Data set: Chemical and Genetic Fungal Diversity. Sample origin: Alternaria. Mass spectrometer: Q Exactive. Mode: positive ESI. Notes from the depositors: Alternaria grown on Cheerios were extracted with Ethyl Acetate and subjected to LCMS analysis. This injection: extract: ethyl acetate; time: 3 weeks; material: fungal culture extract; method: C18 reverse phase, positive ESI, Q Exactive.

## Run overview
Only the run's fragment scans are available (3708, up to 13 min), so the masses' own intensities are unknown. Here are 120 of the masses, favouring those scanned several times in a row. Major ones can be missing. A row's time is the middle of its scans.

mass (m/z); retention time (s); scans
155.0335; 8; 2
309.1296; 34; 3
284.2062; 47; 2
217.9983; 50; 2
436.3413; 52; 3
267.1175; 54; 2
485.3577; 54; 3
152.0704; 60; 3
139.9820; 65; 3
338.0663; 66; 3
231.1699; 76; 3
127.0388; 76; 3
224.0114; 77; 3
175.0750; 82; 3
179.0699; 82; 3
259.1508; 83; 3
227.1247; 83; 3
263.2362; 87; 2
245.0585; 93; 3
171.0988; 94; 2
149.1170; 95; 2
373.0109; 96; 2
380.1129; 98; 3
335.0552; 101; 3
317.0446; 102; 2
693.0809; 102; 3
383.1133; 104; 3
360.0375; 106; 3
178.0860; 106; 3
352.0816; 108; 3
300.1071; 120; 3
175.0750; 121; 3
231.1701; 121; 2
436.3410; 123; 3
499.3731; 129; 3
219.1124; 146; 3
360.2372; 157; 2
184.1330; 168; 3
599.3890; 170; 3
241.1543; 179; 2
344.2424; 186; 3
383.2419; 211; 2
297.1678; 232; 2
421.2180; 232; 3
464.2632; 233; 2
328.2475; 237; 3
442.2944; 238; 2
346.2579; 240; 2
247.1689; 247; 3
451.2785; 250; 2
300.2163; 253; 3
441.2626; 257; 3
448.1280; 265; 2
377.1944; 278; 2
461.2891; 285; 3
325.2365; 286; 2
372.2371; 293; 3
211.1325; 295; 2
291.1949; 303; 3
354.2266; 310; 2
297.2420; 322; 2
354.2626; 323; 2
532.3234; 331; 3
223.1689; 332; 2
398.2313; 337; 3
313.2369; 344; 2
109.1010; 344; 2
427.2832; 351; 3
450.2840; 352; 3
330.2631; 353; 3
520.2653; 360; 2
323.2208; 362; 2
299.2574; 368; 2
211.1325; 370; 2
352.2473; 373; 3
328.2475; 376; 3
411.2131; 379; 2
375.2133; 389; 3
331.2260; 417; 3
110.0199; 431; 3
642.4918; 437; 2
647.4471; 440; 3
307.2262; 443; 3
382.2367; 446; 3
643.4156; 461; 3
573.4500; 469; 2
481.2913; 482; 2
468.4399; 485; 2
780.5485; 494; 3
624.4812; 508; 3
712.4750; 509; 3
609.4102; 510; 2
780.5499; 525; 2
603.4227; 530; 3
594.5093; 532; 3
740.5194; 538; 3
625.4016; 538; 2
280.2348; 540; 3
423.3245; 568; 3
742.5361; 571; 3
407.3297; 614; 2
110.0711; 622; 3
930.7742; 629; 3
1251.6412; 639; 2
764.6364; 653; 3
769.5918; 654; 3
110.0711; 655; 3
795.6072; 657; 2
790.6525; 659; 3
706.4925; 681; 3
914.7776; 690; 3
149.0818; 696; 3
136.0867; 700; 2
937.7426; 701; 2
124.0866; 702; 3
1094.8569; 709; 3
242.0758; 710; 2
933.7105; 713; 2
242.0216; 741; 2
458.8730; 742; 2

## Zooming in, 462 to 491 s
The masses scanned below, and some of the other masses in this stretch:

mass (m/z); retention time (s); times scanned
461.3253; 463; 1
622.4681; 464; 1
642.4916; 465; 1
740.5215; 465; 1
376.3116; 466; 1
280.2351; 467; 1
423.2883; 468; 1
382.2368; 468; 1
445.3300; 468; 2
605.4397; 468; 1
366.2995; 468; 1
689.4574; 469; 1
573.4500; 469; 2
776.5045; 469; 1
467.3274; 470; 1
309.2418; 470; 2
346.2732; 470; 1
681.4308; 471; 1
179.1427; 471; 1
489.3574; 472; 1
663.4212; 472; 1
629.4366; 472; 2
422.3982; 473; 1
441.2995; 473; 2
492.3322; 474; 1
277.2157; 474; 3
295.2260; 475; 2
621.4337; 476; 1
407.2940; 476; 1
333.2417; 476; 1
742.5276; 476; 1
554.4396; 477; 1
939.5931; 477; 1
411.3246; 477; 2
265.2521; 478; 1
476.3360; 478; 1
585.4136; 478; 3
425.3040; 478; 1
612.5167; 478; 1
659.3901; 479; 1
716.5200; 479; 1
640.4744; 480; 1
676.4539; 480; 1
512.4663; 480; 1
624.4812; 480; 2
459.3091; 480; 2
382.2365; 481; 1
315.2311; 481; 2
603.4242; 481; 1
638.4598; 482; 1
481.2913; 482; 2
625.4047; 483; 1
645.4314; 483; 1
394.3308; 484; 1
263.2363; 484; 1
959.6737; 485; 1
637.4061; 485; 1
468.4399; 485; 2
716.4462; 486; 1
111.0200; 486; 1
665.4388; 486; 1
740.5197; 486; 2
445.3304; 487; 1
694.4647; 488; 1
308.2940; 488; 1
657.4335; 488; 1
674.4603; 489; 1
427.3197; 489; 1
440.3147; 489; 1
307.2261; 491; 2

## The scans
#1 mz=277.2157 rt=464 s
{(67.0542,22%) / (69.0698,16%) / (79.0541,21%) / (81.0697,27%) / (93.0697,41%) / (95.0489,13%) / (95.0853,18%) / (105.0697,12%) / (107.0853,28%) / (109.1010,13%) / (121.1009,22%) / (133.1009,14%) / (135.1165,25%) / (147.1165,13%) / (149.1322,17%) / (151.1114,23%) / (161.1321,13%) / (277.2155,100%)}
The ion is C18H29O2+. (p = 1.00).
Peak formulas, by exact mass:
  277.2155 = precursor
  161.1321 = C12H17+
  151.1114 = C10H15O+
  149.1322 = C11H17+
  147.1165 = C11H15+
  135.1165 = C10H15+
  109.1010 = C8H13+
  107.0853 = C8H11+
  105.0697 = C8H9+
  95.0853 = C7H11+
  95.0489 = C6H7O+
  93.0697 = C7H9+
  81.0697 = C6H9+
  79.0541 = C6H7+
  69.0698 = C5H9+
  67.0542 = C5H7+

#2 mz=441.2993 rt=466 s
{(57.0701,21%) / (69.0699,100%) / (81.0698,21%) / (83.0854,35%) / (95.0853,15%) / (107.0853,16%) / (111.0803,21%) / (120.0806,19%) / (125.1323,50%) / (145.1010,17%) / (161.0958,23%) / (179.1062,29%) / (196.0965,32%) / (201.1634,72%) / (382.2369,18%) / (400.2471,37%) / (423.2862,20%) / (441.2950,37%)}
Formula only (level 4): ion C28H41O4+; adduct uncertain.
Peak formulas, by exact mass:
  441.2950 = precursor
  201.1634 = C15H21+
  179.1062 = C11H15O2+
  161.0958 = C11H13O+
  145.1010 = C11H13+
  125.1323 = C9H17+
  111.0803 = C7H11O+
  107.0853 = C8H11+
  95.0853 = C7H11+
  83.0854 = C6H11+
  81.0698 = C6H9+
  69.0699 = C5H9+
  57.0701 = C4H9+

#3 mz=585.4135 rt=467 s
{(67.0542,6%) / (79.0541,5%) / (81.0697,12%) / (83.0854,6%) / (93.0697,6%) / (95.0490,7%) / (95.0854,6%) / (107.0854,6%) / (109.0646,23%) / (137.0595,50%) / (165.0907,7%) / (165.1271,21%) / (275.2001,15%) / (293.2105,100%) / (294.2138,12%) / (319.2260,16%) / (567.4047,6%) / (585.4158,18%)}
The ion is C36H57O6+. (p = 0.96).
Peak formulas, by exact mass:
  585.4158 = precursor
  567.4047 = C36H55O5+ (loss of H2O)
  319.2260 = C20H31O3+
  293.2105 = C18H29O3+
  275.2001 = C18H27O2+
  165.1271 = C11H17O+
  165.0907 = C10H13O2+
  137.0595 = C8H9O2+
  109.0646 = C7H9O+
  107.0854 = C8H11+
  95.0854 = C7H11+
  95.0490 = C6H7O+
  93.0697 = C7H9+
  83.0854 = C6H11+
  81.0697 = C6H9+
  79.0541 = C6H7+
  67.0542 = C5H7+

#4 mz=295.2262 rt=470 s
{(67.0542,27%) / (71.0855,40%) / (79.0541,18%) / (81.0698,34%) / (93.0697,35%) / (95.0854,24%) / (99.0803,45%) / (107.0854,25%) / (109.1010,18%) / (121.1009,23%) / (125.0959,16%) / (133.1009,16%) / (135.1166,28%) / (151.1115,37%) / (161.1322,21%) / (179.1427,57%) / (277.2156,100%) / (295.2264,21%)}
The ion is C18H31O3+. (p = 1.00).
Peak formulas, by exact mass:
  295.2264 = precursor
  277.2156 = C18H29O2+ (loss of H2O)
  179.1427 = C12H19O+
  161.1322 = C12H17+
  151.1115 = C10H15O+
  135.1166 = C10H15+
  125.0959 = C8H13O+
  109.1010 = C8H13+
  107.0854 = C8H11+
  99.0803 = C6H11O+
  95.0854 = C7H11+
  93.0697 = C7H9+
  81.0698 = C6H9+
  79.0541 = C6H7+
  71.0855 = C5H11+
  67.0542 = C5H7+

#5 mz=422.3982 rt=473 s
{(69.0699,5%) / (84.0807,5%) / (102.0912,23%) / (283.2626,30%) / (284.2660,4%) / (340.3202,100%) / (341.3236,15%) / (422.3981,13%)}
The ion is C27H52NO2+. (p = 0.96).
Peak formulas, by exact mass:
  422.3981 = precursor
  340.3202 = C21H42NO2+ (loss of C6H10)
  283.2626 = C18H35O2+
  102.0912 = C5H12NO+
  84.0807 = C5H10N+
  69.0699 = C5H9+

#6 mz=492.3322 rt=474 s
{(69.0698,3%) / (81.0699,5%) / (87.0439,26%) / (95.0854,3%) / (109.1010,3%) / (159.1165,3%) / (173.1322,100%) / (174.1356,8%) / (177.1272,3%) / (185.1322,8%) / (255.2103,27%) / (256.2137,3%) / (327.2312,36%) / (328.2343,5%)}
Ion C28H46NO6+, likely [M+NH4]+ of C28H42O6; structure open. (p = 0.96). Class: Prenol lipids.
Chance of each structure for C28H42O6 [M+NH4]+:
  CC(=O)OCCOCCOCCOC(=O)C1(C)CCCC2(C)c3ccc(C(C)C)cc3CCC12 (in silico), p=21%
  other, p=79%
Peak formulas, by exact mass:
  327.2312 = C22H31O2+
  255.2103 = C19H27+
  185.1322 = C14H17+
  173.1322 = C13H17+
  87.0439 = C4H7O2+
  81.0699 = C6H9+

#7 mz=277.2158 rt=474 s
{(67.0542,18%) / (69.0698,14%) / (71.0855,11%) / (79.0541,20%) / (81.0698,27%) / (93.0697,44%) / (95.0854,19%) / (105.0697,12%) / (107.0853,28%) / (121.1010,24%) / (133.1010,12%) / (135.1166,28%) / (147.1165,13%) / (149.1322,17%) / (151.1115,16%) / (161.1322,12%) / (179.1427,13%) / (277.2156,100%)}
The ion is C18H29O2+. (p = 1.00).
Peak formulas, by exact mass:
  277.2156 = precursor
  179.1427 = C12H19O+ (loss of C6H10O)
  161.1322 = C12H17+
  151.1115 = C10H15O+
  149.1322 = C11H17+
  147.1165 = C11H15+
  135.1166 = C10H15+
  107.0853 = C8H11+
  105.0697 = C8H9+
  95.0854 = C7H11+
  93.0697 = C7H9+
  81.0698 = C6H9+
  79.0541 = C6H7+
  71.0855 = C5H11+
  69.0698 = C5H9+
  67.0542 = C5H7+

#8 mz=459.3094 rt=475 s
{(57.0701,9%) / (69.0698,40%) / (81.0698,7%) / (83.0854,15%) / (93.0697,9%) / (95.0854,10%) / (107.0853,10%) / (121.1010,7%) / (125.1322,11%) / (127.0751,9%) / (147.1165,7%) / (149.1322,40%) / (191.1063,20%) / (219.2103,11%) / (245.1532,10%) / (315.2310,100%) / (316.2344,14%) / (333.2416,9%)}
The ion is C28H43O5+. (p = 0.98). Class: Prenol lipids.
Peak formulas, by exact mass:
  333.2416 = C21H33O3+
  315.2310 = C21H31O2+
  245.1532 = C16H21O2+
  219.2103 = C16H27+
  191.1063 = C12H15O2+
  149.1322 = C11H17+
  147.1165 = C11H15+
  127.0751 = C7H11O2+
  125.1322 = C9H17+
  107.0853 = C8H11+
  95.0854 = C7H11+
  93.0697 = C7H9+
  83.0854 = C6H11+
  81.0698 = C6H9+
  69.0698 = C5H9+
  57.0701 = C4H9+

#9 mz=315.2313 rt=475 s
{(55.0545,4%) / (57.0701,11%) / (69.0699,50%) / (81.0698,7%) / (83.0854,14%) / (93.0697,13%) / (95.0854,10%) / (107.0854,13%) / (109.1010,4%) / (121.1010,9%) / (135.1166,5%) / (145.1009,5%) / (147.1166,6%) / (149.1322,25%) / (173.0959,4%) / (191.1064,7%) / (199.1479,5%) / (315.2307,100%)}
The ion is C21H31O2+. (p = 1.00).
Peak formulas, by exact mass:
  315.2307 = precursor
  199.1479 = C15H19+
  191.1064 = C12H15O2+
  173.0959 = C12H13O+
  149.1322 = C11H17+
  147.1166 = C11H15+
  145.1009 = C11H13+
  135.1166 = C10H15+
  109.1010 = C8H13+
  107.0854 = C8H11+
  95.0854 = C7H11+
  93.0697 = C7H9+
  83.0854 = C6H11+
  81.0698 = C6H9+
  69.0699 = C5H9+
  57.0701 = C4H9+
  55.0545 = C4H7+

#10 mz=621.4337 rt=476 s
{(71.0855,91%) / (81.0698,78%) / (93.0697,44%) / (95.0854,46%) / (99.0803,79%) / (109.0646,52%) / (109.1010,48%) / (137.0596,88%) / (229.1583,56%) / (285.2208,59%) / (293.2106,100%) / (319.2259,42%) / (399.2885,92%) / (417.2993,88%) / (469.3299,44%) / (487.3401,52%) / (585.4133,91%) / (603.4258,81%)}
Ion formula probably C36H61O8+. This ion alone may not settle the call. (p = 0.62).
Peak formulas, by exact mass:
  603.4258 = C36H59O7+ (loss of H2O)
  585.4133 = C36H57O6+ (loss of 2 H2O)
  487.3401 = C30H47O5+
  417.2993 = C26H41O4+
  399.2885 = C26H39O3+
  319.2259 = C20H31O3+
  293.2106 = C18H29O3+
  285.2208 = C20H29O+
  229.1583 = C16H21O+
  137.0596 = C8H9O2+
  109.1010 = C8H13+
  109.0646 = C7H9O+
  99.0803 = C6H11O+
  95.0854 = C7H11+
  93.0697 = C7H9+
  81.0698 = C6H9+
  71.0855 = C5H11+

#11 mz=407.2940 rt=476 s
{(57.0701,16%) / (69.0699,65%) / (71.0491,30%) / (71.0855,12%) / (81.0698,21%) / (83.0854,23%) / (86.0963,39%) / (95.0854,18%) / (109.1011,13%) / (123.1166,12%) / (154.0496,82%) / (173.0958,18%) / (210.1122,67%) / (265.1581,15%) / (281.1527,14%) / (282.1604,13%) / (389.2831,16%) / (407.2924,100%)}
Losses from the precursor: H2O to 389.2831. Small ions: 154.0496 C7H8NO3+, 123.1166 C9H15+, 109.1011 C8H13+, 95.0854 C7H11+, 86.0963 C5H12N+, 83.0854 C6H11+, 81.0698 C6H9+, 71.0855 C5H11+, 71.0491 C4H7O+, 69.0699 C5H9+, 57.0701 C4H9+. Commonly read as 86.0963 (leucine or isoleucine immonium), though other structures fit. No confident formula. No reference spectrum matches.

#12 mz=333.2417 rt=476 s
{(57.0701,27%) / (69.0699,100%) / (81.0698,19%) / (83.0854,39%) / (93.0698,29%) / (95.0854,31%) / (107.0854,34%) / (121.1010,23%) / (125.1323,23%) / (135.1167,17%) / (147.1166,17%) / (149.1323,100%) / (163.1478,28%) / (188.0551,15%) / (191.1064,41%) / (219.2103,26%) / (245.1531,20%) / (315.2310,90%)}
The ion is C21H33O3+. (p = 1.00). Class: Prenol lipids.
Peak formulas, by exact mass:
  315.2310 = C21H31O2+ (loss of H2O)
  245.1531 = C16H21O2+ (loss of C5H12O)
  219.2103 = C16H27+
  191.1064 = C12H15O2+
  163.1478 = C12H19+
  149.1323 = C11H17+
  147.1166 = C11H15+
  135.1167 = C10H15+
  125.1323 = C9H17+
  107.0854 = C8H11+
  95.0854 = C7H11+
  93.0698 = C7H9+
  83.0854 = C6H11+
  81.0698 = C6H9+
  69.0699 = C5H9+
  57.0701 = C4H9+

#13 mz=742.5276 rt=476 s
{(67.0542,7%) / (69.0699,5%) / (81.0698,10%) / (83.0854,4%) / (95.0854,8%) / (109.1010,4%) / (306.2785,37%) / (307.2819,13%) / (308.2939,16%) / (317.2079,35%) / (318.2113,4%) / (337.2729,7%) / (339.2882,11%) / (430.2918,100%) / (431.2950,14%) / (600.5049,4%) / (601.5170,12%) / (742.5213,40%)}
Small ions: 95.0854 C7H11+, 81.0698 C6H9+, 69.0699 C5H9+, 67.0542 C5H7+. No confident formula. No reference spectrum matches.

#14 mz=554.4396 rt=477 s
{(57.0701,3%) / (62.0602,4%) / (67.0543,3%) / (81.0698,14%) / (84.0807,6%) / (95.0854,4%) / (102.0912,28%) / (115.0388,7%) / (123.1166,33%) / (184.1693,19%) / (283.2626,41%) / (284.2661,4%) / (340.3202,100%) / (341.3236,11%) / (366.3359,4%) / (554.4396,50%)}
The ion is C32H60NO6+. (p = 0.96). Class: Fatty Acyls.
Peak formulas, by exact mass:
  554.4396 = precursor
  366.3359 = C23H44NO2+
  340.3202 = C21H42NO2+
  283.2626 = C18H35O2+
  184.1693 = C11H22NO+
  123.1166 = C9H15+
  115.0388 = C5H7O3+
  102.0912 = C5H12NO+
  95.0854 = C7H11+
  84.0807 = C5H10N+
  81.0698 = C6H9+

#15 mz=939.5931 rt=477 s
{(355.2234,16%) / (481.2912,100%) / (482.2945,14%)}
Tentatively Chaxine B, CC(C)C(C)C=CC(C)C1CCC2C(=CC(=O)OC3(C)CCC(O)CC3=O)C(=O)CCC21C or a related isomer (C28H42O5, [2M+Na]+). This ion alone may not settle the call. (p = 0.51).
Peak formulas, by exact mass:
  481.2912 = C28H42NaO5+
  355.2234 = C21H32NaO3+

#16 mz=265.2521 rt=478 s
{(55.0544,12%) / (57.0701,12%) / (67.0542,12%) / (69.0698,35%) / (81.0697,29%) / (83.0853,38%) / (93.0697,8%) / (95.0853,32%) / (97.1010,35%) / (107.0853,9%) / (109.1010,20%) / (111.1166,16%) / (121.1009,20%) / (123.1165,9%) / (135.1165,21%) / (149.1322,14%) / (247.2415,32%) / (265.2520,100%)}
The ion is C18H33O+. (p = 1.00). Class: Fatty Acyls. May be an in-source fragment.
Peak formulas, by exact mass:
  265.2520 = precursor
  247.2415 = C18H31+ (loss of H2O)
  149.1322 = C11H17+
  135.1165 = C10H15+
  123.1165 = C9H15+
  111.1166 = C8H15+
  109.1010 = C8H13+
  107.0853 = C8H11+
  97.1010 = C7H13+
  95.0853 = C7H11+
  93.0697 = C7H9+
  83.0853 = C6H11+
  81.0697 = C6H9+
  69.0698 = C5H9+
  67.0542 = C5H7+
  57.0701 = C4H9+
  55.0544 = C4H7+

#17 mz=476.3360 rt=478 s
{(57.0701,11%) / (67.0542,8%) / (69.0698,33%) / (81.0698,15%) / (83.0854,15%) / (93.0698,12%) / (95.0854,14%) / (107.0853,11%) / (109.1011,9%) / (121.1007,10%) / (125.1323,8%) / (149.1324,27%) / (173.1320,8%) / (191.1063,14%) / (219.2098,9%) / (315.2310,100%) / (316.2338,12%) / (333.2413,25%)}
Elutes with scan 15, and together they fit one molecule, C28H42O5, as [2M+Na]+ there and [M+NH4]+ here. The ion is then C28H46NO5+.
Peak formulas, by exact mass:
  333.2413 = C21H33O3+
  315.2310 = C21H31O2+
  219.2098 = C16H27+
  191.1063 = C12H15O2+
  173.1320 = C13H17+
  149.1324 = C11H17+
  125.1323 = C9H17+
  109.1011 = C8H13+
  107.0853 = C8H11+
  95.0854 = C7H11+
  93.0698 = C7H9+
  83.0854 = C6H11+
  81.0698 = C6H9+
  69.0698 = C5H9+
  67.0542 = C5H7+
  57.0701 = C4H9+

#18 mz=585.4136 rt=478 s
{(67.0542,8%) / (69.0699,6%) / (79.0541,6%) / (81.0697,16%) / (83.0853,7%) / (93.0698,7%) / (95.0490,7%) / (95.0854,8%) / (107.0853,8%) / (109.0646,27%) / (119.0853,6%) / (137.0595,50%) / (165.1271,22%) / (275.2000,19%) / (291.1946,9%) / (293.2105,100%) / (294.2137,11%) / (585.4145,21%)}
The ion is C36H57O6+. (p = 0.96).
Peak formulas, by exact mass:
  585.4145 = precursor
  293.2105 = C18H29O3+
  291.1946 = C18H27O3+
  275.2000 = C18H27O2+
  165.1271 = C11H17O+
  137.0595 = C8H9O2+
  119.0853 = C9H11+
  109.0646 = C7H9O+
  107.0853 = C8H11+
  95.0854 = C7H11+
  95.0490 = C6H7O+
  93.0698 = C7H9+
  83.0853 = C6H11+
  81.0697 = C6H9+
  79.0541 = C6H7+
  69.0699 = C5H9+
  67.0542 = C5H7+

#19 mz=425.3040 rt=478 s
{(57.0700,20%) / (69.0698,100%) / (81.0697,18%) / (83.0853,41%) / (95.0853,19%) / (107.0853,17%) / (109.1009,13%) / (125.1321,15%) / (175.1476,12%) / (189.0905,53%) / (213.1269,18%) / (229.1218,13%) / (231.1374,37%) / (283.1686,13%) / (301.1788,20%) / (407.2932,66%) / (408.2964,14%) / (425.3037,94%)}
The ion is C28H41O3+. (p = 1.00).
Peak formulas, by exact mass:
  425.3037 = precursor
  407.2932 = C28H39O2+ (loss of H2O)
  301.1788 = C19H25O3+
  283.1686 = C19H23O2+
  231.1374 = C15H19O2+
  229.1218 = C15H17O2+
  213.1269 = C15H17O+
  189.0905 = C12H13O2+
  175.1476 = C13H19+
  125.1321 = C9H17+
  109.1009 = C8H13+
  107.0853 = C8H11+
  95.0853 = C7H11+
  83.0853 = C6H11+
  81.0697 = C6H9+
  69.0698 = C5H9+
  57.0700 = C4H9+

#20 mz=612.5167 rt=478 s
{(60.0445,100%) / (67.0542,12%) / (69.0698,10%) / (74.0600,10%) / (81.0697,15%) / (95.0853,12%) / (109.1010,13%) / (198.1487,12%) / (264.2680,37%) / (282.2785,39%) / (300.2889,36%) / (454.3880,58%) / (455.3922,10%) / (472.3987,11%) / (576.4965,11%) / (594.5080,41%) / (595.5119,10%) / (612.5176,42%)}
Best formula C36H69NO6 as [M+H]+; not identified further.
Peak formulas, by exact mass:
  612.5176 = precursor
  594.5080 = C36H68NO5+ (loss of H2O)
  576.4965 = C36H66NO4+ (loss of 2 H2O)
  472.3987 = C27H54NO5+
  454.3880 = C27H52NO4+
  300.2889 = C18H38NO2+
  282.2785 = C18H36NO+
  264.2680 = C18H34N+
  198.1487 = C11H20NO2+
  109.1010 = C8H13+
  95.0853 = C7H11+
  81.0697 = C6H9+
  74.0600 = C3H8NO+
  69.0698 = C5H9+
  67.0542 = C5H7+
  60.0445 = C2H6NO+

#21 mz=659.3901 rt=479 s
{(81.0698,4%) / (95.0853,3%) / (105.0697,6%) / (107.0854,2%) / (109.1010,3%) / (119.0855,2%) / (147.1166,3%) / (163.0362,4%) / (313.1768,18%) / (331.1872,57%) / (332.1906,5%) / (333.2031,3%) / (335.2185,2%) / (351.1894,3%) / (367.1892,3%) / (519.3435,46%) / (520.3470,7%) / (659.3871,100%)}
Small ions: 147.1166 C11H15+, 105.0697 C8H9+, 95.0853 C7H11+, 81.0698 C6H9+. No confident formula. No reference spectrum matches.

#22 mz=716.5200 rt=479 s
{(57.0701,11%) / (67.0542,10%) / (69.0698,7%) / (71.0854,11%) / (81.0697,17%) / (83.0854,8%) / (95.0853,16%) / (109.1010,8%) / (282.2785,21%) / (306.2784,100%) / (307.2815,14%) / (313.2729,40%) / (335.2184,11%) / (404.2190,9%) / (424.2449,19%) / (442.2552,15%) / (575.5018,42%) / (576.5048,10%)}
The ion is C39H75NO8P+. (p = 0.96). Class: Glycerophospholipids.
Peak formulas, by exact mass:
  575.5018 = C37H67O4+
  442.2552 = C19H41NO8P+
  424.2449 = C19H39NO7P+
  404.2190 = C19H35NO6P+
  313.2729 = C19H37O3+
  306.2784 = C20H36NO+
  282.2785 = C18H36NO+
  109.1010 = C8H13+
  95.0853 = C7H11+
  83.0854 = C6H11+
  81.0697 = C6H9+
  71.0854 = C5H11+
  69.0698 = C5H9+
  67.0542 = C5H7+
  57.0701 = C4H9+

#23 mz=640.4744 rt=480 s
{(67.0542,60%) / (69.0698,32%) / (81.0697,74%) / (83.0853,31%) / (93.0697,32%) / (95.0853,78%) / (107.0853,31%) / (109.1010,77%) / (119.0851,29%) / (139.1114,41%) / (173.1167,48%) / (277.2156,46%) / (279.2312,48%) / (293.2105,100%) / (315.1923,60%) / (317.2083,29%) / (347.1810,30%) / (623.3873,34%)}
Ion formula probably C36H66NO8+. (p = 0.74).
Peak formulas, by exact mass:
  293.2105 = C18H29O3+
  279.2312 = C18H31O2+
  277.2156 = C18H29O2+
  173.1167 = C9H17O3+
  139.1114 = C9H15O+
  119.0851 = C9H11+
  109.1010 = C8H13+
  107.0853 = C8H11+
  95.0853 = C7H11+
  93.0697 = C7H9+
  83.0853 = C6H11+
  81.0697 = C6H9+
  69.0698 = C5H9+
  67.0542 = C5H7+

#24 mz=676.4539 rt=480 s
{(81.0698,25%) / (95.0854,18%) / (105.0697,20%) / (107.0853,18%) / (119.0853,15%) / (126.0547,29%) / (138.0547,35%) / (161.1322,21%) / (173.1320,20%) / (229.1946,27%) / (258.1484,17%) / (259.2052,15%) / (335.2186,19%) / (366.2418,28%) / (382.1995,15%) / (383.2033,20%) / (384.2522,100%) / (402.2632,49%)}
Small ions: 173.1320 C13H17+, 161.1322 C12H17+, 138.0547 C7H8NO2+, 126.0547 C6H8NO2+, 119.0853 C9H11+, 107.0853 C8H11+, 105.0697 C8H9+, 95.0854 C7H11+, 81.0698 C6H9+. No confident formula. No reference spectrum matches.

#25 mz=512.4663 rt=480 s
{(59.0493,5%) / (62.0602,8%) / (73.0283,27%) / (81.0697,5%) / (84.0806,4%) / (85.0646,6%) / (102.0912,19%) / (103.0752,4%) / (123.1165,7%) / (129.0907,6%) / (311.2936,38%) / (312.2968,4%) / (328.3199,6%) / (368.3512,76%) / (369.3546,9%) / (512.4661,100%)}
The ion is C31H62NO4+. (p = 0.97). Class: Fatty Acyls.
Peak formulas, by exact mass:
  512.4661 = precursor
  368.3512 = C23H46NO2+
  328.3199 = C20H42NO2+
  311.2936 = C20H39O2+
  129.0907 = C7H13O2+
  123.1165 = C9H15+
  103.0752 = C5H11O2+
  102.0912 = C5H12NO+
  85.0646 = C5H9O+
  84.0806 = C5H10N+
  81.0697 = C6H9+
  73.0283 = C3H5O2+
  62.0602 = C2H8NO+
  59.0493 = C3H7O+

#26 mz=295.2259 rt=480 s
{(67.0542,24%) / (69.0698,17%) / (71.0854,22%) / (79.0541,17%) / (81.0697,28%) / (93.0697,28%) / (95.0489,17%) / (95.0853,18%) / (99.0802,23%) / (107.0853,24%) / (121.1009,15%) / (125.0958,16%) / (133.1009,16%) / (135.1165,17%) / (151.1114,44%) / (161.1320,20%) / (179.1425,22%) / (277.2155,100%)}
The ion is C18H31O3+. (p = 1.00). Class: Fatty Acyls.
Peak formulas, by exact mass:
  277.2155 = C18H29O2+ (loss of H2O)
  179.1425 = C12H19O+
  161.1320 = C12H17+
  151.1114 = C10H15O+
  135.1165 = C10H15+
  125.0958 = C8H13O+
  107.0853 = C8H11+
  99.0802 = C6H11O+
  95.0853 = C7H11+
  95.0489 = C6H7O+
  93.0697 = C7H9+
  81.0697 = C6H9+
  79.0541 = C6H7+
  71.0854 = C5H11+
  69.0698 = C5H9+
  67.0542 = C5H7+

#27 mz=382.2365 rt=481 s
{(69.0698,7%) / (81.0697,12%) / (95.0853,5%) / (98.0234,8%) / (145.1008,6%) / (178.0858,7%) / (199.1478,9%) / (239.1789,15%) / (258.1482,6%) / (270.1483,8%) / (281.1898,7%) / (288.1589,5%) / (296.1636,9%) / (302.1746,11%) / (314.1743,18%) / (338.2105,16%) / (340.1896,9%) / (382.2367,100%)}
The ion is C24H32NO3+. (p = 1.00).
Peak formulas, by exact mass:
  382.2367 = precursor
  340.1896 = C21H26NO3+ (loss of C3H6)
  338.2105 = C22H28NO2+ (loss of C2H4O)
  314.1743 = C19H24NO3+ (loss of C5H8)
  302.1746 = C18H24NO3+ (loss of C6H8)
  296.1636 = C19H22NO2+ (loss of C5H10O)
  288.1589 = C17H22NO3+ (loss of C7H10)
  281.1898 = C20H25O+
  270.1483 = C17H20NO2+
  258.1482 = C16H20NO2+
  239.1789 = C18H23+
  199.1478 = C15H19+
  178.0858 = C10H12NO2+
  145.1008 = C11H13+
  98.0234 = C4H4NO2+
  95.0853 = C7H11+
  81.0697 = C6H9+
  69.0698 = C5H9+

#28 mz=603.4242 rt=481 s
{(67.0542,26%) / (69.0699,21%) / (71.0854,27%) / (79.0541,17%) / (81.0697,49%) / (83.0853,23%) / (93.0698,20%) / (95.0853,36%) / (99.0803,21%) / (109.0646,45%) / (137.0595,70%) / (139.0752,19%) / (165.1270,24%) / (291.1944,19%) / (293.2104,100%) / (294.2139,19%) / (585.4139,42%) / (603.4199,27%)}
Ion formula probably C36H59O7+. (p = 0.77).
Peak formulas, by exact mass:
  603.4199 = precursor
  585.4139 = C36H57O6+ (loss of H2O)
  293.2104 = C18H29O3+
  291.1944 = C18H27O3+
  165.1270 = C11H17O+
  139.0752 = C8H11O2+
  137.0595 = C8H9O2+
  109.0646 = C7H9O+
  99.0803 = C6H11O+
  95.0853 = C7H11+
  93.0698 = C7H9+
  83.0853 = C6H11+
  81.0697 = C6H9+
  79.0541 = C6H7+
  71.0854 = C5H11+
  69.0699 = C5H9+
  67.0542 = C5H7+

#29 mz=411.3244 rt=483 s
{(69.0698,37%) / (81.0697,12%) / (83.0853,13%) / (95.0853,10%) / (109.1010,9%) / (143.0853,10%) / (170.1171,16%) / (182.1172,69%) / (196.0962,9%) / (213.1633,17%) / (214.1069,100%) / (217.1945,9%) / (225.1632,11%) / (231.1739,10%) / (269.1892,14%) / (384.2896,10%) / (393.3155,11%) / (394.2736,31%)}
The ion is C28H43O2+. This scan alone may not settle the call. Much of the strong signal is not assigned to this ion.

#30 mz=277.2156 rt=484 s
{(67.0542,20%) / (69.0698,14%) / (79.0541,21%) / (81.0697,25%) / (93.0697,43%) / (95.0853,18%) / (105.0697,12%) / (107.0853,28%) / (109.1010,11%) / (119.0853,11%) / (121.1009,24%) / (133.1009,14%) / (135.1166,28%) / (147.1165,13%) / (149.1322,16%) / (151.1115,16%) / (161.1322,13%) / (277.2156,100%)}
The ion is C18H29O2+. (p = 1.00).
Peak formulas, by exact mass:
  277.2156 = precursor
  161.1322 = C12H17+
  151.1115 = C10H15O+
  149.1322 = C11H17+
  147.1165 = C11H15+
  135.1166 = C10H15+
  119.0853 = C9H11+
  109.1010 = C8H13+
  107.0853 = C8H11+
  105.0697 = C8H9+
  95.0853 = C7H11+
  93.0697 = C7H9+
  81.0697 = C6H9+
  79.0541 = C6H7+
  69.0698 = C5H9+
  67.0542 = C5H7+

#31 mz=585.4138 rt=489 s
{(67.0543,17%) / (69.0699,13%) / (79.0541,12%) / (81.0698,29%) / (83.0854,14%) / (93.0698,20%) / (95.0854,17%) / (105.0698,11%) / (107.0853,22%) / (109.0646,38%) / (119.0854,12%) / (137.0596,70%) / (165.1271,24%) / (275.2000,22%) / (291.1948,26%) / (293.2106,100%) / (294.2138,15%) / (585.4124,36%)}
The ion is C36H57O6+. (p = 0.96).
Peak formulas, by exact mass:
  585.4124 = precursor
  293.2106 = C18H29O3+
  291.1948 = C18H27O3+
  275.2000 = C18H27O2+
  165.1271 = C11H17O+
  137.0596 = C8H9O2+
  119.0854 = C9H11+
  109.0646 = C7H9O+
  107.0853 = C8H11+
  105.0698 = C8H9+
  95.0854 = C7H11+
  93.0698 = C7H9+
  83.0854 = C6H11+
  81.0698 = C6H9+
  79.0541 = C6H7+
  69.0699 = C5H9+
  67.0543 = C5H7+

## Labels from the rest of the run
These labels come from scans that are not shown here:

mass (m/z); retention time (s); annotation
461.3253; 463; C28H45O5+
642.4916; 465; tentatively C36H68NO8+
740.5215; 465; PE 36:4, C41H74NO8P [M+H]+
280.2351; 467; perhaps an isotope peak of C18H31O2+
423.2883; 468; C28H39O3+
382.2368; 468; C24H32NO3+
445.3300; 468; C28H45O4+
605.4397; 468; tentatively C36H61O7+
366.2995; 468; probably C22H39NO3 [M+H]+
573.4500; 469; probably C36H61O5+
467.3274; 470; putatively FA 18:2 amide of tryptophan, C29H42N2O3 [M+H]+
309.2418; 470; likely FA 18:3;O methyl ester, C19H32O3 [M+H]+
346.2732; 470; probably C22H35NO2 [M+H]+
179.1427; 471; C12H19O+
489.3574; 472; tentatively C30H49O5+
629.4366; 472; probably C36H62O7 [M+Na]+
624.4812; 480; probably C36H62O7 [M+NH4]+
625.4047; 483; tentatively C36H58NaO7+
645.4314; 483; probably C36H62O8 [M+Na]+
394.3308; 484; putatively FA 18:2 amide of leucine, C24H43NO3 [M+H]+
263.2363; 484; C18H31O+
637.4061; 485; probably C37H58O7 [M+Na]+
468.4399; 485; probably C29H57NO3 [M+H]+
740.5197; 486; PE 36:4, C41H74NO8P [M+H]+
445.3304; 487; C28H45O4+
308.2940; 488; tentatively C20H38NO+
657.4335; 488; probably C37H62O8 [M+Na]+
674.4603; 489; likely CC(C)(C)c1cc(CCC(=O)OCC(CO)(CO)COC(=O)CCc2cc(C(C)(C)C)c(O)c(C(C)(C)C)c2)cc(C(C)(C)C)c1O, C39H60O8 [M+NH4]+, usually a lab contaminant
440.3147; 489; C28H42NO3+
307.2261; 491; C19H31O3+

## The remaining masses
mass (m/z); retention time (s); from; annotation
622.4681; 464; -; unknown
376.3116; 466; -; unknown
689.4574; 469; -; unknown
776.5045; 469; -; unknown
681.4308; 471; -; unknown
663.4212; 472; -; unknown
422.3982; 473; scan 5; C27H52NO2+
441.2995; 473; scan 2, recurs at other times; C28H41O4+ (perhaps background, or a peak's tail)
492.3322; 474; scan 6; probably C28H42O6 [M+NH4]+
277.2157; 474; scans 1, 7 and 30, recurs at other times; C18H29O2+ (perhaps background, or a peak's tail)
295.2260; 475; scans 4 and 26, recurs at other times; C18H31O3+ (perhaps background, or a peak's tail)
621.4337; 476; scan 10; tentatively C36H61O8+
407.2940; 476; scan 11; unknown
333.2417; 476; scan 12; C21H33O3+
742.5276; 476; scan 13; unknown
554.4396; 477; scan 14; C32H60NO6+
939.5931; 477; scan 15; tentatively Chaxine B or an isomer, C28H42O5 [2M+Na]+
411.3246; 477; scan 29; probably C28H43O2+ (the spectrum may be mixed)
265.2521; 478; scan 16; C18H33O+
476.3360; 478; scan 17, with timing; probably [M+NH4]+ of the molecule that gives 939.5931 (tentatively Chaxine B or an isomer)
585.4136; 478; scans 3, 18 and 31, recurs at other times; C36H57O6+ (perhaps background, or a peak's tail)
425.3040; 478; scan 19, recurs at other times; C28H41O3+ (perhaps background, or a peak's tail)
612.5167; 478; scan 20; probably C36H69NO6 [M+H]+
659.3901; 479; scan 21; unknown
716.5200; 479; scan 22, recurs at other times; C39H75NO8P+ (perhaps background, or a peak's tail)
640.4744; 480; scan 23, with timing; probably [M+NH4]+ of the molecule that gives 645.4314 (C36H62O8)
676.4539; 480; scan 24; unknown
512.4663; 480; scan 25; C31H62NO4+
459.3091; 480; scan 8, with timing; probably [M+H]+ of the molecule that gives 939.5931 (tentatively Chaxine B or an isomer)
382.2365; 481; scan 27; C24H32NO3+
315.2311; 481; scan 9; C21H31O2+
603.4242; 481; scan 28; tentatively C36H59O7+
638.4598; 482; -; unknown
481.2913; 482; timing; probably [M+Na]+ of the molecule that gives 939.5931 (tentatively Chaxine B or an isomer)
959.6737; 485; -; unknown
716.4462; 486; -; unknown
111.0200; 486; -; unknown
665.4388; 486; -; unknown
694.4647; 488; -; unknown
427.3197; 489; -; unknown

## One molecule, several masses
- At 477 s, 4 masses probably come from one molecule, tentatively Chaxine B or an isomer (C28H42O5): 939.5931 [2M+Na]+, 459.3091 [M+H]+, 481.2913 [M+Na]+ and 476.3360 [M+NH4]+.
- At 483 s, 2 masses probably come from one molecule, C36H62O8: 645.4314 [M+Na]+ and 640.4744 [M+NH4]+.